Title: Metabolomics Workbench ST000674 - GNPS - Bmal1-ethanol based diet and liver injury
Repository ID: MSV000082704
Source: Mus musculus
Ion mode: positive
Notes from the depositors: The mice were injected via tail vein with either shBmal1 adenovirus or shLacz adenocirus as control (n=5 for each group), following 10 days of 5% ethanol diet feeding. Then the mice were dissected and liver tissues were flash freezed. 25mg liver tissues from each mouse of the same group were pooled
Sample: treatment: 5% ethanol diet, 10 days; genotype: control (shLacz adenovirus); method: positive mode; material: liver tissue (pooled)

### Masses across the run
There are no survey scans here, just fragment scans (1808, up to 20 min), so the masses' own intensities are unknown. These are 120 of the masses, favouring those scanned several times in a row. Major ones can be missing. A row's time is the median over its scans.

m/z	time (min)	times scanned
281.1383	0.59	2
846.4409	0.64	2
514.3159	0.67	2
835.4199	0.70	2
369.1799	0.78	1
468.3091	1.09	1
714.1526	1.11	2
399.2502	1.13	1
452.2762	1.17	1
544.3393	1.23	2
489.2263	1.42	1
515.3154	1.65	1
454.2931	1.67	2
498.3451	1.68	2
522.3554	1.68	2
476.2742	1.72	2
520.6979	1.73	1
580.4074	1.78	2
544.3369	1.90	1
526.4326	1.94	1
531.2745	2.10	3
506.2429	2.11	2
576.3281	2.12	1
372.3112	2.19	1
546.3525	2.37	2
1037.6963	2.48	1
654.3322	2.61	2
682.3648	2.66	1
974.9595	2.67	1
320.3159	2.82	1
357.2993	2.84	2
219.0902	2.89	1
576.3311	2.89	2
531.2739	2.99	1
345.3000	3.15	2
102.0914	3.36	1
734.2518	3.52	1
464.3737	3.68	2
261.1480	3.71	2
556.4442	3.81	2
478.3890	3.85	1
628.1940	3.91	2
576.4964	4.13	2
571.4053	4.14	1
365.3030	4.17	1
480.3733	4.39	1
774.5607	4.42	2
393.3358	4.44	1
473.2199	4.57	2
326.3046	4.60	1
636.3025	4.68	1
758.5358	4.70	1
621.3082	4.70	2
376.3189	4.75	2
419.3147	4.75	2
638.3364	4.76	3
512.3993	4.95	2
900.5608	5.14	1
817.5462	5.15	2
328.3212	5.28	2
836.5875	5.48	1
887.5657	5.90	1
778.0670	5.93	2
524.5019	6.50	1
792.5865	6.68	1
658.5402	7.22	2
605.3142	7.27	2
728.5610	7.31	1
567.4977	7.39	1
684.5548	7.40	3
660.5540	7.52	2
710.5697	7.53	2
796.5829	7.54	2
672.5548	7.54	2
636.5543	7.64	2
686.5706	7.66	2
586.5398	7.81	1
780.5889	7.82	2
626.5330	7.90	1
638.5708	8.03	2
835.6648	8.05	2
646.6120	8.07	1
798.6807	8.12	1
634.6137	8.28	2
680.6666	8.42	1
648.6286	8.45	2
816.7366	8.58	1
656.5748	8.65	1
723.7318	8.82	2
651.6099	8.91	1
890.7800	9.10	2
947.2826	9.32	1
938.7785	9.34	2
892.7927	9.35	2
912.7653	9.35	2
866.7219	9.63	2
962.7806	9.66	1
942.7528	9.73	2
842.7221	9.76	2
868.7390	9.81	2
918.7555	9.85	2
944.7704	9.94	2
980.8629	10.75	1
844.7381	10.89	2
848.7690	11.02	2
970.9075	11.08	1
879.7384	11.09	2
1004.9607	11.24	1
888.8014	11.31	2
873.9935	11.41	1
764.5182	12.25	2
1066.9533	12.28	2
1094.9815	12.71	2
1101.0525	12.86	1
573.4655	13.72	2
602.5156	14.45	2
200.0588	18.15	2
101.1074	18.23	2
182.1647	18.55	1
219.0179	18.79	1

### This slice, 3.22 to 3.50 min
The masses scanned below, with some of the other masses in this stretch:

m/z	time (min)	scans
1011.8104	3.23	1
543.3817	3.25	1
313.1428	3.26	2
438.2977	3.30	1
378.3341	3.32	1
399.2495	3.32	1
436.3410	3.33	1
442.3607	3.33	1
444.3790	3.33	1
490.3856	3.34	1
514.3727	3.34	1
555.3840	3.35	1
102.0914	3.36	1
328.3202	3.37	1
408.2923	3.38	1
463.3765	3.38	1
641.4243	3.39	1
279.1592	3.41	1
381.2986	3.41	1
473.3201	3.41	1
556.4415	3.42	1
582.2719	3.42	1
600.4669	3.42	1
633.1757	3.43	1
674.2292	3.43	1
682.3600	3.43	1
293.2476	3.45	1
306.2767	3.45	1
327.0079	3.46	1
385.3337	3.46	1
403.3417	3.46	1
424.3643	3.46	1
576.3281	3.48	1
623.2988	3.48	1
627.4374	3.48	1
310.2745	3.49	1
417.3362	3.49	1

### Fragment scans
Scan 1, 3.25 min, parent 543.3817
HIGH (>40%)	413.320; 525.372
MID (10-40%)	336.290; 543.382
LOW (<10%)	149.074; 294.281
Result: C29H55N2O5S+; most likely C29H54N2O5S as [M+H]+. No structure assigned. Class: Fatty Acyls.
Assigned peaks:
149.074 C5H13N2OS+
294.281 C19H36NO+
336.290 C21H38NO2+
413.320 C23H45N2O2S+
525.372 C29H53N2O4S+ (loss of H2O)
543.382 C29H55N2O5S+ precursor
Possible structures for C29H54N2O5S [M+H]+ (probability):
CCCCCCCCC=CCCCCCCCC(=O)SCCNC(=O)CCNC(=O)C(O)C(C)(C)CO (in silico) (0.17)
other (0.83)

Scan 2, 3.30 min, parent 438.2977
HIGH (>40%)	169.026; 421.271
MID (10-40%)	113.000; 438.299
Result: Losses from the precursor: NH3 to 421.271. Candidate ion formulas, none certain: C21H45NO6P+ 0.73. Assuming C21H45NO6P+: fragment formulas: 421.271 C21H42O6P+, 169.026 C4H10O5P+, 113.000 CH6O4P+. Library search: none.

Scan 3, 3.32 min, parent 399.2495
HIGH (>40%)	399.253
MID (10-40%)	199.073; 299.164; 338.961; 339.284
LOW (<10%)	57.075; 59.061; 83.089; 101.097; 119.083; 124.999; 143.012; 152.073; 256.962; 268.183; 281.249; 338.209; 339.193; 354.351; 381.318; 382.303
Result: Tentatively Tri(butoxyethyl)phosphate, CCCCOCCOP(=O)(OCCOCCCC)OCCOCCCC or a related isomer (C18H39O7P, [M+H]+).

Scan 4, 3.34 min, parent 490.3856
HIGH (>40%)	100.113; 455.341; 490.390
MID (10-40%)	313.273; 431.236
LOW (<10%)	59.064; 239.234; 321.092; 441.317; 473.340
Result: C30H52NO4+; most likely C30H51NO4 as [M+H]+. No structure assigned.

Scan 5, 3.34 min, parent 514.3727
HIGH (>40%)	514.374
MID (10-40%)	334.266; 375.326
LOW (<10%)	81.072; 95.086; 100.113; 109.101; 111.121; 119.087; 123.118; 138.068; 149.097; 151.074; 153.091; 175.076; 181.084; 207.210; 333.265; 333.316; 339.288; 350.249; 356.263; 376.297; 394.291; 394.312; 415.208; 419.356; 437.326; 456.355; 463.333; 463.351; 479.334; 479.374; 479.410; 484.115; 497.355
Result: By mass alone: 149.097 C10H13O+, 123.118 C9H15+, 95.086 C7H11+. No confident formula. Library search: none.

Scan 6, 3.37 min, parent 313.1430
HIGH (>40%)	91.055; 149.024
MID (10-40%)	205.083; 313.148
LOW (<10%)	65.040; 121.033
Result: [M+H]+ of C19H20O4; probably Benzyl butyl phthalate, CCCCOC(=O)c1ccccc1C(=O)OCc1ccccc1 or a near isomer. Class: Benzene and substituted derivatives.
Assigned peaks:
91.055 C7H7+
149.024 C8H5O3+
313.148 C19H21O4+ precursor
Possible structures for C19H20O4 [M+H]+ (probability):
Benzyl butyl phthalate, CCCCOC(=O)c1ccccc1C(=O)OCc1ccccc1 (0.45)
other (0.55)

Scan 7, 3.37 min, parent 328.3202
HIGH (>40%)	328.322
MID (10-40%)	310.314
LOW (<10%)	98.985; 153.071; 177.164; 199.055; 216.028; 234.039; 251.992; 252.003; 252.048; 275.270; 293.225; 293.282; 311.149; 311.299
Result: Composition C20H42NO2+; not identified further.

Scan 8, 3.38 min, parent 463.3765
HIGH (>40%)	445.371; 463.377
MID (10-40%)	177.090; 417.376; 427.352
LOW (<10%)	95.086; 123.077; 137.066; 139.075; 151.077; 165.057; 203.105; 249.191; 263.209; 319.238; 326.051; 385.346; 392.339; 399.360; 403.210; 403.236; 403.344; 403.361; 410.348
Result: Losses from the precursor: CH2O2 + H2O to 399.360. By mass alone: 151.077 C9H11O2+, 95.086 C7H11+. No confident formula. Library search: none.

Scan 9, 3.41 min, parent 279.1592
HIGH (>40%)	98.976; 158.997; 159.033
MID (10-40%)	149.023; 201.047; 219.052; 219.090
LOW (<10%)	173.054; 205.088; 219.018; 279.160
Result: Probably not a sample metabolite as such: calcium adduct ion, CaC10H27N2O4+.

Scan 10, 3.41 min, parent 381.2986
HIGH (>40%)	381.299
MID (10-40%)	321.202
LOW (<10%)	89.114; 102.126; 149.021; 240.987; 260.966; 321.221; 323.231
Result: Ion formula probably C21H42NaO4+. This ion alone may not settle the call.

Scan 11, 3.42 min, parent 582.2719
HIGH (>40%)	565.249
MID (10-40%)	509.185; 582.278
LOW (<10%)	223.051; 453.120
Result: Ion formula probably C29H46NO7P2+.
Assigned peaks:
509.185 C25H35O7P2+ (loss of C4H11N)
565.249 C29H43O7P2+ (loss of NH3)
582.278 C29H46NO7P2+ precursor

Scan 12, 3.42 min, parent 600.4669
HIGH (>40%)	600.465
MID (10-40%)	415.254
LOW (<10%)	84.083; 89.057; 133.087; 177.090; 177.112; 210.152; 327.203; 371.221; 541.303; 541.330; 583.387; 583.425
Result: Tentatively Polidocanol, CCCCCCCCCCCCOCCOCCOCCOCCOCCOCCOCCOCCOCCO or a related isomer (C30H62O10, [M+NH4]+). Class: Organooxygen compounds.
Assigned peaks:
133.087 C6H13O3+
177.090 C11H13O2+
177.112 C8H17O4+
327.203 C14H31O8+
415.254 C18H39O10+
600.465 C30H66NO10+ precursor

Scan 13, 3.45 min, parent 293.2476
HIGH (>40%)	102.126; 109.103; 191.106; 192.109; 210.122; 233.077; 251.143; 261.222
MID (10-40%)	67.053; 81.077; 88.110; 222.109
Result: Losses from the precursor: CH4O to 261.222. By mass alone: 109.103 C8H13+. No confident formula. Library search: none.

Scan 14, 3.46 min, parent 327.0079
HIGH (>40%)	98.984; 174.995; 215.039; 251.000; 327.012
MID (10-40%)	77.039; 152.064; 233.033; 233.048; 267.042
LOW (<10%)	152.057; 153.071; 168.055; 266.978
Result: Ion formula probably C9H19Cl3O4P+.

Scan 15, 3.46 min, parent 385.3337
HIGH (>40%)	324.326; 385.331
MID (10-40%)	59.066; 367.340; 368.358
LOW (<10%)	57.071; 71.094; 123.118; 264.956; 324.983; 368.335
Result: Ion formula probably C23H45O4+. This ion alone may not settle the call.

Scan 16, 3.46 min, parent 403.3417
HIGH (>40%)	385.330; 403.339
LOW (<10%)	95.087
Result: Candidate ion formulas, none certain: C23H47O5+ 0.82. Top candidate: [M+H]+ of C23H46O5. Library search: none.

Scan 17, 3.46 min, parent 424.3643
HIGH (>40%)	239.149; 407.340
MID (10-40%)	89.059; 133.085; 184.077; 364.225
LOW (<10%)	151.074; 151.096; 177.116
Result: Losses from the precursor: NH3 to 407.340. By mass alone: 89.059 C4H9O2+. Often a marker: 89.059 (polyethylene glycol unit); isomers are possible. No confident formula. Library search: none.

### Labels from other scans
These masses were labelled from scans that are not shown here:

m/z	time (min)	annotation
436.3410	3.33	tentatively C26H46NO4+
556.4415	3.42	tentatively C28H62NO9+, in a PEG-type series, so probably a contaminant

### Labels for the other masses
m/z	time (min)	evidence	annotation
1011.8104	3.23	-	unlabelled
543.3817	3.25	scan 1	probably C29H54N2O5S [M+H]+
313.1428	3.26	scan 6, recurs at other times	likely Benzyl butyl phthalate or an isomer, C19H20O4 [M+H]+, usually a lab contaminant (perhaps background, or a peak's tail)
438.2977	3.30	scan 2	unlabelled
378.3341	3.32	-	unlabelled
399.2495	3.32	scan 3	tentatively Tri(butoxyethyl)phosphate or an isomer, C18H39O7P [M+H]+, usually a lab contaminant
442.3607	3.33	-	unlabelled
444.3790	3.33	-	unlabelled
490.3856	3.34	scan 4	probably C30H51NO4 [M+H]+
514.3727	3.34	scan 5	unlabelled
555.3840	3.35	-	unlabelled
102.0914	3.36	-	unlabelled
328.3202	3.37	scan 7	probably C20H42NO2+
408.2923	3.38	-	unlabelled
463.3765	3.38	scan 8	unlabelled
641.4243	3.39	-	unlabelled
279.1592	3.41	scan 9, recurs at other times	probably a calcium adduct ion (perhaps background, or a peak's tail)
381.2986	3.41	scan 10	tentatively C21H42NaO4+
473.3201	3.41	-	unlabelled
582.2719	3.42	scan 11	tentatively C29H46NO7P2+
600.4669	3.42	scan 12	tentatively Polidocanol or an isomer, C30H62O10 [M+NH4]+, usually a lab contaminant
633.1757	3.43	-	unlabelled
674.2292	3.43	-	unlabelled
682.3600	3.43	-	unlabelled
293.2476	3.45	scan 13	unlabelled
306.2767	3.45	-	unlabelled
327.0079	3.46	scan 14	tentatively C9H19Cl3O4P+
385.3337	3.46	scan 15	tentatively C23H45O4+
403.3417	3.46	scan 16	unlabelled
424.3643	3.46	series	likely a PEG-type polymer or detergent, one of a series with steps of C2H4O
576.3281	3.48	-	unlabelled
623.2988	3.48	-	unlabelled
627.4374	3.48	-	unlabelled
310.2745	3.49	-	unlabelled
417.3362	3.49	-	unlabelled